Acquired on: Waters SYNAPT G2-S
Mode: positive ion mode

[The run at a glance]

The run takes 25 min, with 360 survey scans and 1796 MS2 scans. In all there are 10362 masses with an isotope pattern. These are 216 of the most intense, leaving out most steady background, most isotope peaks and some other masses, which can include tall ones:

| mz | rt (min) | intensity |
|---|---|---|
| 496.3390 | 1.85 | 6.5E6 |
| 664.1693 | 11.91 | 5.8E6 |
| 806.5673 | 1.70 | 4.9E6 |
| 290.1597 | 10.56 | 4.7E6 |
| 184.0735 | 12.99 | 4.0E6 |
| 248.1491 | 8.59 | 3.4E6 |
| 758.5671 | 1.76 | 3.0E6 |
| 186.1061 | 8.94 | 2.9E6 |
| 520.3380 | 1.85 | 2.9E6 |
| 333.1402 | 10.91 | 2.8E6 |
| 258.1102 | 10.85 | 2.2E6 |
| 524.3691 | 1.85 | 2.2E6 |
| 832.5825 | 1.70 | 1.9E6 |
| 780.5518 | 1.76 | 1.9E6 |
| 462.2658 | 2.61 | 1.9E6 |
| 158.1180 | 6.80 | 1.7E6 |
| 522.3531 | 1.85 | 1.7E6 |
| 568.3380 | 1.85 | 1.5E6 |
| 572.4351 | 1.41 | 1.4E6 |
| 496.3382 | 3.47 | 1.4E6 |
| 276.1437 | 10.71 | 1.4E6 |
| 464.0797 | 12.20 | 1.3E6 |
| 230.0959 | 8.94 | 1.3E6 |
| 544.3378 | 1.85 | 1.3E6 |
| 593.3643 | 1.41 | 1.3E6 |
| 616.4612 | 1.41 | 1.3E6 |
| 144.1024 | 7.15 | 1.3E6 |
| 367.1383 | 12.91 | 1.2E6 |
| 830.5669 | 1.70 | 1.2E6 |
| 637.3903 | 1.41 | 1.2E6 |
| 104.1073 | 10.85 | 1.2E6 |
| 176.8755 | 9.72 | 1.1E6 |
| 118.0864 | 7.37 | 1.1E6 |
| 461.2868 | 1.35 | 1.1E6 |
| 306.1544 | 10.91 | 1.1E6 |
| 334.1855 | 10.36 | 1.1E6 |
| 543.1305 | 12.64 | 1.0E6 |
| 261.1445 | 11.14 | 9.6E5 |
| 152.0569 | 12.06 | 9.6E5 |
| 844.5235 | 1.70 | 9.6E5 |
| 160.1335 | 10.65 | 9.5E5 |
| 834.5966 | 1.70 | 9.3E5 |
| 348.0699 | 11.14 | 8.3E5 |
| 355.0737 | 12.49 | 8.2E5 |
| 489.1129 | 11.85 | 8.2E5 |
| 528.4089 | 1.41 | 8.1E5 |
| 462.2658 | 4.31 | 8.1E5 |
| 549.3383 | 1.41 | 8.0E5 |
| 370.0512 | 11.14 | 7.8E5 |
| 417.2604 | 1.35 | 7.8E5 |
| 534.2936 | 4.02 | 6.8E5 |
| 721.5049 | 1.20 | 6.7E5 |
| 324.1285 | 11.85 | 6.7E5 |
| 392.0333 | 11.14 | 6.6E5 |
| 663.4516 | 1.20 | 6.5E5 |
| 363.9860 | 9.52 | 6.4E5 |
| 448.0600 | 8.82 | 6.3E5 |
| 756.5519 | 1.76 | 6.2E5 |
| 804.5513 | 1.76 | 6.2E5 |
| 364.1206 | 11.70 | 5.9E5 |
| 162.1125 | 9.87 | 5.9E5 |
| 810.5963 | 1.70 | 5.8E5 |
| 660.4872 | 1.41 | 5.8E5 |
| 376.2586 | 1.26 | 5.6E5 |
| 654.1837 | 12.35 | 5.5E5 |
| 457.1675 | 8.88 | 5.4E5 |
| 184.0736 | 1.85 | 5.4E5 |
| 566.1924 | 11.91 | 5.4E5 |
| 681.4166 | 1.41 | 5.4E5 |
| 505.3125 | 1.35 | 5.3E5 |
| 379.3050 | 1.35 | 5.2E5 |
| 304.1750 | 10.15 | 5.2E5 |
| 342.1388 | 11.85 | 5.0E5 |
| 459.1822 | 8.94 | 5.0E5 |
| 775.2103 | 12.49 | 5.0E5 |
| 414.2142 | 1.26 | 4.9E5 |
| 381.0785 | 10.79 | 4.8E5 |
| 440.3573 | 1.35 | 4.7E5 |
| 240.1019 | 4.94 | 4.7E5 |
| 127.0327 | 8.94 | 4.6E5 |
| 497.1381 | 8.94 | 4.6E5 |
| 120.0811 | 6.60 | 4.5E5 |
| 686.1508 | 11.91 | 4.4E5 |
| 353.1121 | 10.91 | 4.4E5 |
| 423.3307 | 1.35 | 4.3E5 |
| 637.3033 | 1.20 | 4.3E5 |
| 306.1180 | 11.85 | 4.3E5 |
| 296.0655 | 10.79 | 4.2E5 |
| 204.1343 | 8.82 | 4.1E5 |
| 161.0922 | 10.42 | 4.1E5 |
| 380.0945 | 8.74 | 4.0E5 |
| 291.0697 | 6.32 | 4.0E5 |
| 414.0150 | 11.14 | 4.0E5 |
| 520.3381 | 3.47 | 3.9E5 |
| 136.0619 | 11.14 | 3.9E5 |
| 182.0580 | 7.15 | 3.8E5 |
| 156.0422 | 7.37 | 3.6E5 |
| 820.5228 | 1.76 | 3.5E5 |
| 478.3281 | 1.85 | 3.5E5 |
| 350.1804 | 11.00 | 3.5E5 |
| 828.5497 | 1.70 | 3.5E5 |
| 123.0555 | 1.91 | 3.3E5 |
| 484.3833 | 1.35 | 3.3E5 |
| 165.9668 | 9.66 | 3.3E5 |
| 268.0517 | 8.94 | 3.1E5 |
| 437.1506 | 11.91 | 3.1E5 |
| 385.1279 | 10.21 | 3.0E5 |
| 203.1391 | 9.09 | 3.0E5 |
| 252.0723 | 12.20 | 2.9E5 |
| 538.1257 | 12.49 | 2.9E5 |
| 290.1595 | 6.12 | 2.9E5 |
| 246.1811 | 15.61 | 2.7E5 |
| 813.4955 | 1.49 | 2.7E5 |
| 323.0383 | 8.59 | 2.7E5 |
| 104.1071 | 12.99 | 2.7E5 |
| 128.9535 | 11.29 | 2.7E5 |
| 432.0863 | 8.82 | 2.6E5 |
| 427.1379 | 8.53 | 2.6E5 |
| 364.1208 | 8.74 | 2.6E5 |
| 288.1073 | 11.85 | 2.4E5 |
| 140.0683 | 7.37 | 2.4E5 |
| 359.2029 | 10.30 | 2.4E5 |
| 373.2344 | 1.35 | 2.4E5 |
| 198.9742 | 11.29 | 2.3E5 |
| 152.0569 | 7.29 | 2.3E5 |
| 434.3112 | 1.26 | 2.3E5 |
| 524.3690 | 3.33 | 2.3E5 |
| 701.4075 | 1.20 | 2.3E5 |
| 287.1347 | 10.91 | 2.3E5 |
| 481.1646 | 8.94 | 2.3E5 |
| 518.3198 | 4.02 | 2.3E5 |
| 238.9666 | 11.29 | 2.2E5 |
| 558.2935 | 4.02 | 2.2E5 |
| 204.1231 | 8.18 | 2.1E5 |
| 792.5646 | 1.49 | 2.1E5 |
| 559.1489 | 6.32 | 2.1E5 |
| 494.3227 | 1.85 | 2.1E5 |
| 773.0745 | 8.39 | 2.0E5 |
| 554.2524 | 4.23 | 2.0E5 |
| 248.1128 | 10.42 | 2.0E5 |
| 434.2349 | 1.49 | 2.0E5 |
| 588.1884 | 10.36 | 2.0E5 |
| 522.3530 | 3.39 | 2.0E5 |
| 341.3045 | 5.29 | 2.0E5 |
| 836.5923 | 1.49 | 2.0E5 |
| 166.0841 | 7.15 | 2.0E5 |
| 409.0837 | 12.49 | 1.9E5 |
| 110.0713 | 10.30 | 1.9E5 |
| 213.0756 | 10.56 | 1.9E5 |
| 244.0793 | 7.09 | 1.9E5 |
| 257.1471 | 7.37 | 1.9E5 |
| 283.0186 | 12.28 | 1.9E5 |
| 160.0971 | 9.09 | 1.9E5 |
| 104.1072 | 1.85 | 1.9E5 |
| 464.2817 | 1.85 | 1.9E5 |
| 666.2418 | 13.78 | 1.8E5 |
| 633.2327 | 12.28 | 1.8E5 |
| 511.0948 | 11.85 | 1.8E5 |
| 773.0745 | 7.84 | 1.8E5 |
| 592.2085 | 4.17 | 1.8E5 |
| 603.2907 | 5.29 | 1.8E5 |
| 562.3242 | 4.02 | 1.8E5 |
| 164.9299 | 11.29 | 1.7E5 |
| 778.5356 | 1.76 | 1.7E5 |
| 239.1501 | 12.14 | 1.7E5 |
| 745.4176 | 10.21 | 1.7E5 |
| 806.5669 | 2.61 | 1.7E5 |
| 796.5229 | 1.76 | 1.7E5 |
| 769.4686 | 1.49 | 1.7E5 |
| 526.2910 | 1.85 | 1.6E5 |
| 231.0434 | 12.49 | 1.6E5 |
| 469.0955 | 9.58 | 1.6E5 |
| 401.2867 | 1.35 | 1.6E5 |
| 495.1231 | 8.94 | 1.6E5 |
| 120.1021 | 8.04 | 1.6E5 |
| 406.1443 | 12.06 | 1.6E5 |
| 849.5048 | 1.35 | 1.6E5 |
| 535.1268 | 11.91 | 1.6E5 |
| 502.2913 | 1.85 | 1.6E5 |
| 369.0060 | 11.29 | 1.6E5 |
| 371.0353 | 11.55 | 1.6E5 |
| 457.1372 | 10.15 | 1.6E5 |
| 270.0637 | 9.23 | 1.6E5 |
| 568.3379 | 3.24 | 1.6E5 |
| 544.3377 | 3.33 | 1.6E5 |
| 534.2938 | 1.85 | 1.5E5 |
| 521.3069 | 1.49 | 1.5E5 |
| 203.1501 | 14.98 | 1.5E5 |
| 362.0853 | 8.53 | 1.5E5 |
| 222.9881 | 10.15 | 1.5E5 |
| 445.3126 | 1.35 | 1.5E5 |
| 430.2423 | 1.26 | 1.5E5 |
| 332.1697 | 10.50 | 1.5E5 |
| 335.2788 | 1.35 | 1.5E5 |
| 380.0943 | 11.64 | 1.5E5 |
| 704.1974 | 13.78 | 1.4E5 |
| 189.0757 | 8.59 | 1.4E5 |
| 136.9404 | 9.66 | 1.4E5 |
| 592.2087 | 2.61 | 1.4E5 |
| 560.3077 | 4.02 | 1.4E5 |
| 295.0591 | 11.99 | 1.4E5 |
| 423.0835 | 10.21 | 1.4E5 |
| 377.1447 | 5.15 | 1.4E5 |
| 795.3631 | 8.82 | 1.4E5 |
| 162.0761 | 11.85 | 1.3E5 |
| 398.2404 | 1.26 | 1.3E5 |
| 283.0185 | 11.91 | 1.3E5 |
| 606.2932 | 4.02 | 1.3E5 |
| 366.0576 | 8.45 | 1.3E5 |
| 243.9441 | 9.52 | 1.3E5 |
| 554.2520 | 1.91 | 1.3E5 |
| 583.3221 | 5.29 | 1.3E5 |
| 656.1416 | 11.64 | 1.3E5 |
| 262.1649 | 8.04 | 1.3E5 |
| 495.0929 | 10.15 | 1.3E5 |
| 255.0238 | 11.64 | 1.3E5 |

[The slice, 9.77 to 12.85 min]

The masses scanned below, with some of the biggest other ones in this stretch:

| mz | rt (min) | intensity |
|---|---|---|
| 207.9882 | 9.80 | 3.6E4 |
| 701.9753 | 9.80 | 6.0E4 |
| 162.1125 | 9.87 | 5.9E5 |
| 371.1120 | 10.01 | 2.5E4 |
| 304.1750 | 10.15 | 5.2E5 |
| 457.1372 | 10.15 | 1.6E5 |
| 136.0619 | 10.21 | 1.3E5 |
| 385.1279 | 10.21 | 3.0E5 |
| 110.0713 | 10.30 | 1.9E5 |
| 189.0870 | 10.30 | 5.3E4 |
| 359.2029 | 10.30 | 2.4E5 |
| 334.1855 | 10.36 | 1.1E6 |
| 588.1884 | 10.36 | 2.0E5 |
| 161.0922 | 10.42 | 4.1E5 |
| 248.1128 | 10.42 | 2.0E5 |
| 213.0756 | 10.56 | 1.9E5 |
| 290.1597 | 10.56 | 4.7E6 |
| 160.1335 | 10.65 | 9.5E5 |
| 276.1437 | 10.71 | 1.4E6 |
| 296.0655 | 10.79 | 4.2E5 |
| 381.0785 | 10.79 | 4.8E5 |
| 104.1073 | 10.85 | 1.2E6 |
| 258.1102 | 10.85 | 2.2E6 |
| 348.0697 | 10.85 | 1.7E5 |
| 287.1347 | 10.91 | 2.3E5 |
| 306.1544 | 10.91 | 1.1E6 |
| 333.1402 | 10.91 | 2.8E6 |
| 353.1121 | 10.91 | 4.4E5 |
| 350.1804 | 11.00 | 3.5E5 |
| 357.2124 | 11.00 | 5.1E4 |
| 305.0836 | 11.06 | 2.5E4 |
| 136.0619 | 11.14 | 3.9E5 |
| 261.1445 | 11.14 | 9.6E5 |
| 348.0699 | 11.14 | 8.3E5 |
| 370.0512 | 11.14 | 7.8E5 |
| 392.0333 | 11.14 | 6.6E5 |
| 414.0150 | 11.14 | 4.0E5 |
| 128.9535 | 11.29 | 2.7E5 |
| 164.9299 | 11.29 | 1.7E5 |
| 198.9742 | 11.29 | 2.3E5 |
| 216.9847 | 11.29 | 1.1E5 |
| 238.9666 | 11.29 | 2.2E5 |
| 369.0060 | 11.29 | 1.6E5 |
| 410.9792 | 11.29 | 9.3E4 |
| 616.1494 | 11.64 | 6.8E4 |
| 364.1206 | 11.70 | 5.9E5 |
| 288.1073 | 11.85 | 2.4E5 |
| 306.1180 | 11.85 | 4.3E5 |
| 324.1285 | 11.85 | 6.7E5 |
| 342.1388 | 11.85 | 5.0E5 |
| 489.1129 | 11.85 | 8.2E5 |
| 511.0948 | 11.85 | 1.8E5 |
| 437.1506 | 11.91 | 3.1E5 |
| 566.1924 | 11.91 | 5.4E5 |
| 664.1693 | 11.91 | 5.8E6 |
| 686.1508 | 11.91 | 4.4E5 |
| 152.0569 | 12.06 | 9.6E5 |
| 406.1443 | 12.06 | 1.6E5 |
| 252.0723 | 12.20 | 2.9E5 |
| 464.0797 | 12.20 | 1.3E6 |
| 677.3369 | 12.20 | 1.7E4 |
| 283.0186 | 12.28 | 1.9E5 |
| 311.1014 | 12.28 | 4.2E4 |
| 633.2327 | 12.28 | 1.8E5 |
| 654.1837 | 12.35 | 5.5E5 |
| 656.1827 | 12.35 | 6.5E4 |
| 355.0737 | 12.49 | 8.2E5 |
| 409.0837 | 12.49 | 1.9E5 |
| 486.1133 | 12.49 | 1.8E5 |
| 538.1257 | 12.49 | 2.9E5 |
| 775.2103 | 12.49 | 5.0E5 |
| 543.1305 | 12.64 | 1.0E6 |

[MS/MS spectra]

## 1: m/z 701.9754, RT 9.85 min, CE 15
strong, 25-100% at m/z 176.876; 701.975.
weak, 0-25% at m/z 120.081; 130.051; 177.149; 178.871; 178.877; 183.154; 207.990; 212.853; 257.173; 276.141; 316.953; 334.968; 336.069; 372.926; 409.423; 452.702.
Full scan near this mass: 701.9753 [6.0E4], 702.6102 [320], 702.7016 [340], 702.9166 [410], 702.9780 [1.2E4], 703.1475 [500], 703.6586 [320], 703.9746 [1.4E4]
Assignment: Fragments with one fitting formula: 130.051 C5H8NO3+, 120.081 C8H10N+.

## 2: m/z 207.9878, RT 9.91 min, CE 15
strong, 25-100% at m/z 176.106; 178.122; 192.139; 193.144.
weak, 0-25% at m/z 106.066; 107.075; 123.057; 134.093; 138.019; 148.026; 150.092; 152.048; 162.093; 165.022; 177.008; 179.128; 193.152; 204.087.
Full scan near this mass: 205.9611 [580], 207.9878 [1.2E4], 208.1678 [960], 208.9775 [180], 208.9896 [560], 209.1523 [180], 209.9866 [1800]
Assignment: No annotation.

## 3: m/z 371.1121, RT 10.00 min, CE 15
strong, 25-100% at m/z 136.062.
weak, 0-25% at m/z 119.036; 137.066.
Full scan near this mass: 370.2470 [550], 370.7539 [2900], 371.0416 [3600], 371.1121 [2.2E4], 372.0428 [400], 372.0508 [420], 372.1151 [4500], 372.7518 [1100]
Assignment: C13H19N6O5S+; most likely C13H18N6O5S as [M+H]+. No structure assigned. Confidence 1.00. Class: 5'-deoxyribonucleosides.
Structure candidates for C13H18N6O5S [M+H]+, most likely first:
s-adenosyl-l-cysteine, Nc1ncnc2c1ncn2C1OC(CSCC(N)C(=O)O)C(O)C1O: 0.55
none of these: 0.45
Fragment ions:
136.062: C5H6N5+
119.036: C5H3N4+

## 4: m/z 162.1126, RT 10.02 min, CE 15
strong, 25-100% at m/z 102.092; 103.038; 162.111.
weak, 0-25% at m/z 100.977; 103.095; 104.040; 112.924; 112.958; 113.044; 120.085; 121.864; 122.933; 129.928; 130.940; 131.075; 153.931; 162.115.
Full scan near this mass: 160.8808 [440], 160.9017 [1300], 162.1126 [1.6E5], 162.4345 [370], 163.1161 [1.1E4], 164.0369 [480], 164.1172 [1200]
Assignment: C7H16NO3+; most likely C7H16NO3 as [M]+. No structure assigned. A better scan would help confirm this. Confidence 0.74.
Structure candidates for C7H16NO3 [M]+, most likely first:
CC(=O)OC(O)C[N+](C)(C)C (in silico): 0.12
Carnitine, C[N+](C)(C)CC(O)CC(=O)O: 0.10
(2-hydroxy-3-methoxy-3-oxopropyl)-trimethylazanium, COC(=O)C(O)C[N+](C)(C)C: 0.06
none of these: 0.72
Fragment ions:
162.111: precursor
103.038: C4H7O3+ (C3H9N lost)
102.092: C5H12NO+ (C2H4O2 lost)

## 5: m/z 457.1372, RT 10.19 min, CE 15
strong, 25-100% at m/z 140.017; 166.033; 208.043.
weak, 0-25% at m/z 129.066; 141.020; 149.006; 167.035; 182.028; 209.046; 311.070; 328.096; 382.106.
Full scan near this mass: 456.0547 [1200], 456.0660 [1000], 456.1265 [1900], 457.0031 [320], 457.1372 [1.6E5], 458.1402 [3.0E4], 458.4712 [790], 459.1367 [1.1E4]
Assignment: C18H25N4O8S+; most likely C18H24N4O8S as [M+H]+. No structure assigned. Confidence 1.00. Class: Carboxylic acids and derivatives.
Structure candidates for C18H24N4O8S [M+H]+, most likely first:
acetaminophen glutathione conjugate, CC(=O)Nc1ccc(O)c(SCC(NC(=O)CCC(N)C(=O)O)C(=O)NCC(=O)O)c1: 0.52
none of these: 0.48
Fragment ions:
382.106: C16H20N3O6S+ (C2H5NO2 lost)
328.096: C13H18N3O5S+ (C5H7NO3 lost)
311.070: C13H15N2O5S+ (C5H10N2O3 lost)
208.043: C10H10NO2S+
182.028: C8H8NO2S+
166.033: C8H8NOS+
149.006: C8H5OS+
140.017: C6H6NOS+
129.066: C5H9N2O2+

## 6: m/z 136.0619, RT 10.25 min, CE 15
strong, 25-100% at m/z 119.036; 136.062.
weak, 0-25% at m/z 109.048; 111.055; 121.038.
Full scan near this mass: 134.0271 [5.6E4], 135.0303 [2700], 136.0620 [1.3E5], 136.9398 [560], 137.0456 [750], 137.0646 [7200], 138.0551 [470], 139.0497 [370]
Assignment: Ion formula C5H6N5+; adduct and structure open. Confidence 0.96.
Fragment ions:
136.062: precursor
119.036: C5H3N4+ (NH3 lost)

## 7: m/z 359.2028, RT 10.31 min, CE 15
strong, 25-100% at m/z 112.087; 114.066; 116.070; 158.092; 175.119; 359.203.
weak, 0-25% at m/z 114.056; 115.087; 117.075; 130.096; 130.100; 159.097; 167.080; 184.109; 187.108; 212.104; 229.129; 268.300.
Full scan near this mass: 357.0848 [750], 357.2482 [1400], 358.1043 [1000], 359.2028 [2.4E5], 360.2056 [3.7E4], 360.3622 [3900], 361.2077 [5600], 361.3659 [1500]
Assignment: C14H27N6O5+; most likely C14H26N6O5 as [M+H]+. No structure assigned. Confidence 0.91.
Fragment ions:
359.203: precursor
229.129: C9H17N4O3+ (C5H10N2O2 lost)
212.104: C9H14N3O3+ (C5H13N3O2 lost)
187.108: C8H15N2O3+ (C6H12N4O2 lost)
175.119: C6H15N4O2+ (C8H12N2O3 lost)
158.092: C6H12N3O2+
116.070: C5H10NO2+
115.087: C5H11N2O+
114.066: C4H8N3O+
114.056: C5H8NO2+
112.087: C5H10N3+

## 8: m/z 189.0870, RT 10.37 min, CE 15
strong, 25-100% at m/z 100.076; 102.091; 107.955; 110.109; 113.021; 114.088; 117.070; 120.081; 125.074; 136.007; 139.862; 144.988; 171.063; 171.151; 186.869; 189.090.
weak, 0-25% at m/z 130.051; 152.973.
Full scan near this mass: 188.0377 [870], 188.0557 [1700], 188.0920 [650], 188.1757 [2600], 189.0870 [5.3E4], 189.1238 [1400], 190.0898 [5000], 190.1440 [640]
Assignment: Fragments with one fitting formula: 130.051 C5H8NO3+, 120.081 C8H10N+.

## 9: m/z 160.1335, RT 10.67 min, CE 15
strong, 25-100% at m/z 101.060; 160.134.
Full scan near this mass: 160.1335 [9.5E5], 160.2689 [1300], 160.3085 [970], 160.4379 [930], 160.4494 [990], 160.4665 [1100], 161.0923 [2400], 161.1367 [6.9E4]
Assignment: Ion formula C8H18NO2+; adduct and structure open. Confidence 0.92.
Fragment ions:
160.134: precursor
101.060: C5H9O2+ (C3H9N lost)

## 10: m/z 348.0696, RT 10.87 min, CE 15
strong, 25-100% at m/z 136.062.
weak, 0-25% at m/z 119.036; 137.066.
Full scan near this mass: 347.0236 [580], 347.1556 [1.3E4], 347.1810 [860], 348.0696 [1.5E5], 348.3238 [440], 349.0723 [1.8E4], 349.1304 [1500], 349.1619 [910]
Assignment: [M+H]+ of C10H14N5O7P; probably adenosine 5'-monophosphate, Nc1ncnc2c1ncn2C1OC(COP(=O)(O)O)C(O)C1O or a near isomer. Confidence 0.84.
Structure candidates for C10H14N5O7P [M+H]+, most likely first:
adenosine 5'-monophosphate, Nc1ncnc2c1ncn2C1OC(COP(=O)(O)O)C(O)C1O: 0.30
3'-AMP, Nc1ncnc2c1ncn2C1OC(CO)C(OP(=O)(O)O)C1O: 0.05
2'-Adenylic acid, Nc1ncnc2c1ncn2C1OC(CO)C(O)C1OP(=O)(O)O: 0.04
none of these: 0.61
Fragment ions:
136.062: C5H6N5+
119.036: C5H3N4+

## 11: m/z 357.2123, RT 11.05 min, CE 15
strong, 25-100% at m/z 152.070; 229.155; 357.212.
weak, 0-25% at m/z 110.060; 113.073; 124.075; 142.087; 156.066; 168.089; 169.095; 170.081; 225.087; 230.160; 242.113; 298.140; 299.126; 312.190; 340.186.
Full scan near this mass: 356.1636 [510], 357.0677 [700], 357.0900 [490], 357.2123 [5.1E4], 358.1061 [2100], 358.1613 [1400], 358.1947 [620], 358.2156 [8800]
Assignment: Best ion formula, uncertain: C16H29N4O5+. Confidence 0.80.
Fragment ions:
357.212: precursor
340.186: C16H26N3O5+ (NH3 lost)
312.190: C15H26N3O4+ (CH3NO lost)
298.140: C13H20N3O5+ (C3H9N lost)
242.113: C10H16N3O4+ (C6H13NO lost)
229.155: C11H21N2O3+ (C5H8N2O2 lost)
225.087: C10H13N2O4+ (C6H16N2O lost)
170.081: C8H12NO3+ (C8H17N3O2 lost)
168.089: C8H12N2O2+•
156.066: C7H10NO3+
152.070: C8H10NO2+
142.087: C7H12NO2+
124.075: C7H10NO+
110.060: C6H8NO+

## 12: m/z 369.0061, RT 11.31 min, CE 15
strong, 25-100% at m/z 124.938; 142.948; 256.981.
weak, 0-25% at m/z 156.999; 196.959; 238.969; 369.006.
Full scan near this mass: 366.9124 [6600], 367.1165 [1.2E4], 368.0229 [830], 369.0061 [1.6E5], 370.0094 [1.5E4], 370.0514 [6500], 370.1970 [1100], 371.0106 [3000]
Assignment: Reads as inorganic or metal-containing ion. Confidence 0.80.

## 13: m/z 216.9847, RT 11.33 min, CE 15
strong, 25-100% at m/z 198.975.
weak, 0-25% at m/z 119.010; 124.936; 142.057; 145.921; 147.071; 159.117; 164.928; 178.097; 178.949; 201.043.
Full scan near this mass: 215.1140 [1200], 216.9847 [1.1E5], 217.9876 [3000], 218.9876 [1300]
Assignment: Reads as inorganic or metal-containing ion. A better scan would help confirm this. Confidence 0.78.

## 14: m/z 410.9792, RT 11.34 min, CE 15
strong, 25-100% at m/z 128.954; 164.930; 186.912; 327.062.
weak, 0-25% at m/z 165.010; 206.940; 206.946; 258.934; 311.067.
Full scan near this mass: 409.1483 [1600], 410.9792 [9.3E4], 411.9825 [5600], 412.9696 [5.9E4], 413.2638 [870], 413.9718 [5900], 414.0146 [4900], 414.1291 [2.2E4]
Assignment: Reads as inorganic or metal-containing ion. Confidence 0.80.

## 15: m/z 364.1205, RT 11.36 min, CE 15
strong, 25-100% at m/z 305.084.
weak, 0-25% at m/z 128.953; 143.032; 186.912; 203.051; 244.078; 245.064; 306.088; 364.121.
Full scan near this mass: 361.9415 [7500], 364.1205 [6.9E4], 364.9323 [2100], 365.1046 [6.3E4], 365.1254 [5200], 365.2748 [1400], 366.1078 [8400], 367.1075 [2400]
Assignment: C12H23NNaO10+; most likely C12H23NO10 as [M+Na]+. No structure assigned. Confidence 0.98.
Fragment ions:
364.121: precursor
305.084: C10H18NaO9+ (C2H5NO lost)
245.064: C8H14NaO7+ (C4H9NO3 lost)
244.078: C8H15NNaO6+ (C4H8O4 lost)
203.051: C6H12NaO6+ (C6H11NO4 lost)
143.032: C4H8NaO4+

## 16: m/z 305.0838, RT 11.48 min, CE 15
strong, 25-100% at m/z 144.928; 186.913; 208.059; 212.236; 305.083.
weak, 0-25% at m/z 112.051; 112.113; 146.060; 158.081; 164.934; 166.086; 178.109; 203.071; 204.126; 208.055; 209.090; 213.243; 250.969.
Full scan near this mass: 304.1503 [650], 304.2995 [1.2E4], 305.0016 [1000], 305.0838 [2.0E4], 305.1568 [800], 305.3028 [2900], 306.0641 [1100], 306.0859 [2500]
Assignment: Unassigned.

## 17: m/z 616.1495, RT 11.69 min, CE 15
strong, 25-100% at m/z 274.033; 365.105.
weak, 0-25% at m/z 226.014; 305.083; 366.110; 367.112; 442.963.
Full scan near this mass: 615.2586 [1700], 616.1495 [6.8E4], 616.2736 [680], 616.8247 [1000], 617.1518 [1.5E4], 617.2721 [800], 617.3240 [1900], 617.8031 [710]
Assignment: Not annotated.

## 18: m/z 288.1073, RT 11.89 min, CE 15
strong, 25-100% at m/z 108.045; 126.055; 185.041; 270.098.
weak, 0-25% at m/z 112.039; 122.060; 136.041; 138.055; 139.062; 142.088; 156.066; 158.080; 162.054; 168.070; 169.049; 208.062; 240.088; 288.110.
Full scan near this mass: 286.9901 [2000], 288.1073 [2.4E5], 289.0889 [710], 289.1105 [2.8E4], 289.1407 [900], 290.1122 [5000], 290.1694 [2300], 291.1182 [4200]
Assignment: Ion formula C12H18NO7+; adduct and structure open. Confidence 0.91.
Fragment ions:
288.110: precursor
270.098: C12H16NO6+ (H2O lost)
240.088: C11H14NO5+ (CH4O2 lost)
208.062: C10H10NO4+
169.049: C8H9O4+ (C4H9NO3 lost)
162.054: C9H8NO2+
158.080: C7H12NO3+ (C5H6O4 lost)
156.066: C7H10NO3+ (C5H8O4 lost)
138.055: C7H8NO2+ (C5H10O5 lost)
136.041: C7H6NO2+ (C5H12O5 lost)
126.055: C6H8NO2+ (C6H10O5 lost)
122.060: C7H8NO+ (C5H10O6 lost)
112.039: C5H6NO2+ (C7H12O5 lost)
108.045: C6H6NO+ (C6H12O6 lost)

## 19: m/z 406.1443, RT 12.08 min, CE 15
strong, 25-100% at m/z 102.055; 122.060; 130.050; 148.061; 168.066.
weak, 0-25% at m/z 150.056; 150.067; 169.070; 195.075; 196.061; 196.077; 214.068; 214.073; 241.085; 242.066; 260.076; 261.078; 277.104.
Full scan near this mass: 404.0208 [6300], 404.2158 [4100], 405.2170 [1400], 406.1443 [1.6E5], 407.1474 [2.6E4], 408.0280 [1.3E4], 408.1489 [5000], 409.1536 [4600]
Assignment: C15H24N3O10+; most likely C15H23N3O10 as [M+H]+. No structure assigned. Confidence 0.99.
Structure candidates for C15H23N3O10 [M+H]+, most likely first:
H-gamma-Glu-gamma-Glu-Glu-OH, NC(CCC(=O)NC(CCC(=O)NC(CCC(=O)O)C(=O)O)C(=O)O)C(=O)O: 0.44
H-Glu-Glu-Glu-OH, NC(CCC(=O)O)C(=O)NC(CCC(=O)O)C(=O)NC(CCC(=O)O)C(=O)O: 0.03
none of these: 0.53
Fragment ions:
277.104: C10H17N2O7+ (C5H7NO3 lost)
260.076: C10H14NO7+ (C5H10N2O3 lost)
242.066: C10H12NO6+ (C5H12N2O4 lost)
241.085: C13H11N3O2+•
214.068: C4H12N3O7+ (C11H12O3 lost)
196.061: C9H10NO4+
195.075: C9H11N2O3+
168.066: C8H10NO3+
150.067: C7H8N3O+
150.056: C8H8NO2+
148.061: C5H10NO4+
130.050: C5H8NO3+
122.060: C7H8NO+
102.055: C4H8NO2+

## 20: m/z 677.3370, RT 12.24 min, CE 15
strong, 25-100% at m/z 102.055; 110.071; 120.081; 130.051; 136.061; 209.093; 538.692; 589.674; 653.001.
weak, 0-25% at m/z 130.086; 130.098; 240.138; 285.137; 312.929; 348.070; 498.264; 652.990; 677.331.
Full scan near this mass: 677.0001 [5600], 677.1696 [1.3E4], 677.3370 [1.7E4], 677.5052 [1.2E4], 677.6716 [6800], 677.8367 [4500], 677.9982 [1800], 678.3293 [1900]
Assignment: Fragments with one fitting formula: 130.051 C5H8NO3+, 120.081 C8H10N+, 102.055 C4H8NO2+. The spectrum may be mixed.

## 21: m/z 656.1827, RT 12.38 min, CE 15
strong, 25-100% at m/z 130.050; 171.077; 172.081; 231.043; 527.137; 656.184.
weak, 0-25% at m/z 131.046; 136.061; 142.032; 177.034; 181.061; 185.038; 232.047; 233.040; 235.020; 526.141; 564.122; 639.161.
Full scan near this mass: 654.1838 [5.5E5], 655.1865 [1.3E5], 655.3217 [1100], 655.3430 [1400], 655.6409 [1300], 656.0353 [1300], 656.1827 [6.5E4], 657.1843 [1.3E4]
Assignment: Losses from the precursor: NH3 to 639.161. Fragments with one fitting formula: 130.050 C5H8NO3+.

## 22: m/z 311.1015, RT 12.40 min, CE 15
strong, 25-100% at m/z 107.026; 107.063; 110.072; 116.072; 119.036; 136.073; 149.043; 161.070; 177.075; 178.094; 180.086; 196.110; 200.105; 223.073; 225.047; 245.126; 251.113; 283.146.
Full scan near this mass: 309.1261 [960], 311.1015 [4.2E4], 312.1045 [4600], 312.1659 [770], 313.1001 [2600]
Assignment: C9H19N4O6S+; most likely C9H18N4O6S as [M+H]+. No structure assigned. Confidence 0.72. Class: Carboxylic acids and derivatives. A better scan would help confirm this.
Fragment ions:
245.126: C9H17N4O4+ (H2O2S lost)
180.086: C6H14NO5+ (C3H5N3OS lost)
177.075: C7H13O5+ (C2H6N4OS lost)
136.073: C3H10N3O3+ (C6H9NO3S lost)
119.036: C5H3N4+
110.072: C5H8N3+
107.026: C2H7N2OS+

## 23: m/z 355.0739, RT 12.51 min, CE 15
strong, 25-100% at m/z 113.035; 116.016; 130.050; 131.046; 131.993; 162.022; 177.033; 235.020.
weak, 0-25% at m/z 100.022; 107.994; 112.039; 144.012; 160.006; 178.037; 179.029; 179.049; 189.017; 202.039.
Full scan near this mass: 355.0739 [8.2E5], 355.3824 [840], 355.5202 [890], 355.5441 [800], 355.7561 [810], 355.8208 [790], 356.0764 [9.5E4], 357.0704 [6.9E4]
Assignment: Tentatively Cys-Gly disulfide, NC(CSSCC(N)C(=O)NCC(=O)O)C(=O)NCC(=O)O or a related isomer (C10H18N4O6S2, [M+H]+). Confidence 0.52.
Structure candidates for C10H18N4O6S2 [M+H]+, most likely first:
Cys-Gly disulfide, NC(CSSCC(N)C(=O)NCC(=O)O)C(=O)NCC(=O)O: 0.40
none of these: 0.60
Fragment ions:
235.020: C7H11N2O3S2+ (C3H8N2O3 lost)
202.039: C4H12NO6S+ (C6H7N3S lost)
179.049: C5H11N2O3S+ (C5H8N2O3S lost)
177.033: C5H9N2O3S+ (C5H10N2O3S lost)
162.022: C5H8NO3S+ (C5H11N3O3S lost)
160.006: C5H6NO3S+ (C5H13N3O3S lost)
144.012: C5H6NO2S+
131.046: C4H7N2O3+
130.050: C5H8NO3+
116.016: C4H6NOS+
113.035: C4H5N2O2+
112.039: C5H6NO2+
100.022: C4H6NS+

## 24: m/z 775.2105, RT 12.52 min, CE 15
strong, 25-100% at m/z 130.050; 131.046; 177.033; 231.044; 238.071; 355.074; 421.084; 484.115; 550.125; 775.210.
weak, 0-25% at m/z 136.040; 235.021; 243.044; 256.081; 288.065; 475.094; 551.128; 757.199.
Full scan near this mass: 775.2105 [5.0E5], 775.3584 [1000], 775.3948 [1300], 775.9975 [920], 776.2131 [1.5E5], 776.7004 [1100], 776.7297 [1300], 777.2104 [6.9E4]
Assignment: Best ion formula, uncertain: C26H43N6O17S2+. Confidence 0.59.
Structure candidates for C26H42N6O17S2 [M+H]+, most likely first:
NC(CCC(=O)NC(CSSCC(NC(=O)CCC(NCC(=O)C(O)C(O)C(O)CO)C(=O)O)C(=O)NCC(=O)O)C(=O)NCC(=O)O)C(=O)O (in silico): 0.17
none of these: 0.83
Fragment ions:
775.210: precursor
757.199: C26H41N6O16S2+ (H2O lost)
136.040: C7H6NO2+
131.046: C4H7N2O3+
130.050: C5H8NO3+

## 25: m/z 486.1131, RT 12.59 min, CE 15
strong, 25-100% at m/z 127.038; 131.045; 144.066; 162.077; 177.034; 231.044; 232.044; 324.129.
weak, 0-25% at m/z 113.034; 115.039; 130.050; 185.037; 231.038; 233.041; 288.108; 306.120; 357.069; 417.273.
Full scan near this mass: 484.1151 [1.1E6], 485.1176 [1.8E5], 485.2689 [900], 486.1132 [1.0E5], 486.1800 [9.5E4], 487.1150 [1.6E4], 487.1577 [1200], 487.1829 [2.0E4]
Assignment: Fragments with one fitting formula: 144.066 C6H10NO3+, 130.050 C5H8NO3+, 115.039 C5H7O3+, 113.034 C4H5N2O2+. The spectrum may be mixed.

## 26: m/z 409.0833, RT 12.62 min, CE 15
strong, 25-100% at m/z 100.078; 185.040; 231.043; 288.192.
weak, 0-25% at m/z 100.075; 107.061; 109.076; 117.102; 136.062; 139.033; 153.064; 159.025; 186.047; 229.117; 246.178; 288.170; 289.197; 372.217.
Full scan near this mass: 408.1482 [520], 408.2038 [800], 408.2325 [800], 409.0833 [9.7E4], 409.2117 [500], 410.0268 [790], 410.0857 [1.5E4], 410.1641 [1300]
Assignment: Fragments with one fitting formula: 117.102 C5H13N2O+, 109.076 C6H9N2+, 107.061 C6H7N2+.

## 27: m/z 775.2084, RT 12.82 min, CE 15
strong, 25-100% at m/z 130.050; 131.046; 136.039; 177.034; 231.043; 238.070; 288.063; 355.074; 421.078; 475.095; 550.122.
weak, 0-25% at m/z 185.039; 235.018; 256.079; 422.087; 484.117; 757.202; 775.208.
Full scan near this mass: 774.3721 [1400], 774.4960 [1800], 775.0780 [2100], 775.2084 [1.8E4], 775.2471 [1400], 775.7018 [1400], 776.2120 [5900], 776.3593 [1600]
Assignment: Best ion formula, uncertain: C26H43N6O17S2+. Confidence 0.59. The spectrum may be mixed.
Structure candidates for C26H42N6O17S2 [M+H]+, most likely first:
NC(CCC(=O)NC(CSSCC(NC(=O)CCC(NCC(=O)C(O)C(O)C(O)CO)C(=O)O)C(=O)NCC(=O)O)C(=O)NCC(=O)O)C(=O)O (in silico): 0.17
none of these: 0.83
Fragment ions:
775.208: precursor
757.202: C26H41N6O16S2+ (H2O lost)
136.039: C7H6NO2+
131.046: C4H7N2O3+
130.050: C5H8NO3+

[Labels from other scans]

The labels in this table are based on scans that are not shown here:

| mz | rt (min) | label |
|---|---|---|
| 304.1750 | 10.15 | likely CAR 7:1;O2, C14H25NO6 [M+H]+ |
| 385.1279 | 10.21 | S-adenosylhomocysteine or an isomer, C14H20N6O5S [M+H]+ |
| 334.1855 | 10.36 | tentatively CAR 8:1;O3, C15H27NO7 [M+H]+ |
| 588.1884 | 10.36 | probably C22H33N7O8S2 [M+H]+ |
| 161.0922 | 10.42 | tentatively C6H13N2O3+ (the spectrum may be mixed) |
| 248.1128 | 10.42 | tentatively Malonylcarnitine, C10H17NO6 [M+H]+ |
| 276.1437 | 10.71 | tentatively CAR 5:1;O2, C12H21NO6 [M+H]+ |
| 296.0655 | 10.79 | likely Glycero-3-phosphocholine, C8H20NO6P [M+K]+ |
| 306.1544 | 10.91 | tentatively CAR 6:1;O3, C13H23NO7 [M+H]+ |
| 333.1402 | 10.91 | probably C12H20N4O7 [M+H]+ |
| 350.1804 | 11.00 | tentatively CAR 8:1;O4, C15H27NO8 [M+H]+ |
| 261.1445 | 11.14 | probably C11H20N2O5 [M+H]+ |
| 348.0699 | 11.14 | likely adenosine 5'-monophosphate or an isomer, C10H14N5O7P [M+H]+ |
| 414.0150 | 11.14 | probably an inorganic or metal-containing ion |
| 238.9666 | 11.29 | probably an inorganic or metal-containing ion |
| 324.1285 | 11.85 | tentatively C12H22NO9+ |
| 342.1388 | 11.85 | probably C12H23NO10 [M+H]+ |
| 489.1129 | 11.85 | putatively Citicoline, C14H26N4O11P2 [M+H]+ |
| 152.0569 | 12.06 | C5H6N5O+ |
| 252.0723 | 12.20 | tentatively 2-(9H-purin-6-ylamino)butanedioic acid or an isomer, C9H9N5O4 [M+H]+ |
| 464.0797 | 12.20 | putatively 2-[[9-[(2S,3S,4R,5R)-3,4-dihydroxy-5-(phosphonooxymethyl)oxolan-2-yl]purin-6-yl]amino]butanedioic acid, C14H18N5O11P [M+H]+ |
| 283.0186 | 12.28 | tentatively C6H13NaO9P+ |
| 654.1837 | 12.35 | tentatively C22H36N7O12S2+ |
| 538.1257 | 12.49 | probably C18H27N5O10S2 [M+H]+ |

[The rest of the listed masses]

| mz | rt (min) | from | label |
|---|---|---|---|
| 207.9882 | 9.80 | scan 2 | unlabelled |
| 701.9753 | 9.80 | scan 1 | unlabelled |
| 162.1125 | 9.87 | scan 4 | probably C7H16NO3 [M]+ |
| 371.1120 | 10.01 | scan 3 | probably C13H18N6O5S [M+H]+ |
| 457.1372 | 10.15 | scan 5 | probably C18H24N4O8S [M+H]+ |
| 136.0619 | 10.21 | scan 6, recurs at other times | C5H6N5+ (perhaps background, or a peak's tail) |
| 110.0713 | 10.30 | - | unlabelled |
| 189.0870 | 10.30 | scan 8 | unlabelled |
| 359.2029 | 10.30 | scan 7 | probably C14H26N6O5 [M+H]+ |
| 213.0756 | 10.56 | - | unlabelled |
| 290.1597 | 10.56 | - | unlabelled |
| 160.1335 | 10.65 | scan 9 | C8H18NO2+ |
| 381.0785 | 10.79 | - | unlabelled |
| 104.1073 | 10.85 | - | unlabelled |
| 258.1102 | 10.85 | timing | probably [M+H]+ of the molecule that gives 296.0655 (likely Glycero-3-phosphocholine) |
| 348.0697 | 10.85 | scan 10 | likely adenosine 5'-monophosphate or an isomer, C10H14N5O7P [M+H]+ |
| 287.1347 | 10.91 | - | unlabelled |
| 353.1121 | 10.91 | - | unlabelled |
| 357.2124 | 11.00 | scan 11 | tentatively C16H29N4O5+ |
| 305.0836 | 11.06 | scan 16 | unlabelled |
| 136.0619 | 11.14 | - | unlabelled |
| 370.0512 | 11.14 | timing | probably [M+Na]+ of the molecule that gives 348.0699 (likely adenosine 5'-monophosphate or an isomer) |
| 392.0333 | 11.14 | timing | probably [M+2Na-H]+ of the molecule that gives 348.0699 (likely adenosine 5'-monophosphate or an isomer) |
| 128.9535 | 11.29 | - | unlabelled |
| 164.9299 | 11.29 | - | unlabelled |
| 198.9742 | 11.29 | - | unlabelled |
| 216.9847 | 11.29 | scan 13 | probably an inorganic or metal-containing ion |
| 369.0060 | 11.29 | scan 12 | probably an inorganic or metal-containing ion |
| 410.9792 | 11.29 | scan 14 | probably an inorganic or metal-containing ion |
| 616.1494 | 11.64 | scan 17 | unlabelled |
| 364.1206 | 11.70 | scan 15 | probably C12H23NO10 [M+Na]+ |
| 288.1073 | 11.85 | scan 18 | C12H18NO7+ |
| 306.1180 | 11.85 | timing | probably [M+H-2H2O]+ of the molecule that gives 342.1388 (C12H23NO10) |
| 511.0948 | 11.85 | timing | probably [M+Na]+ of the molecule that gives 489.1129 (putatively Citicoline) |
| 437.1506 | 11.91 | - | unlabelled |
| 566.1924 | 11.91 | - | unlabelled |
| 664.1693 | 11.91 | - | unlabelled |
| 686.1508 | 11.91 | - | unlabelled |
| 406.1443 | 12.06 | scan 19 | probably C15H23N3O10 [M+H]+ |
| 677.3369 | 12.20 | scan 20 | unlabelled |
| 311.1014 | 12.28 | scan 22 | probably C9H18N4O6S [M+H]+ |
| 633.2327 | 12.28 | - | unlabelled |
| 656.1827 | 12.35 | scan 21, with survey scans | probably an isotope peak of 654.1837 |
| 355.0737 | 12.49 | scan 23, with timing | tentatively Cys-Gly disulfide or an isomer, C10H18N4O6S2 [M+H]+, though it may just be an in-source fragment of the molecule that gives 775.2103 (tentatively C26H43N6O17S2+) |
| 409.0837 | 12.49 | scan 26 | unlabelled |
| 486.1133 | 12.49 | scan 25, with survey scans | probably an isotope peak of 484.1152 |
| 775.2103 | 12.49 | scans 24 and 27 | tentatively C26H43N6O17S2+ |
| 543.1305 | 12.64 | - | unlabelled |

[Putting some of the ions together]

- At 10.79 min, 2 masses probably come from one molecule, likely Glycero-3-phosphocholine (C8H20NO6P): 296.0655 [M+K]+ and 258.1102 [M+H]+.
- At 11.14 min, 3 masses probably come from one molecule, likely adenosine 5'-monophosphate or an isomer (C10H14N5O7P): 348.0699 [M+H]+, 370.0512 [M+Na]+ and 392.0333 [M+2Na-H]+.
- At 11.85 min, 2 masses probably come from one molecule, putatively Citicoline (C14H26N4O11P2): 489.1129 [M+H]+ and 511.0948 [M+Na]+.
- At 11.85 min, 2 masses probably come from one molecule, C12H23NO10: 342.1388 [M+H]+ and 306.1180 [M+H-2H2O]+.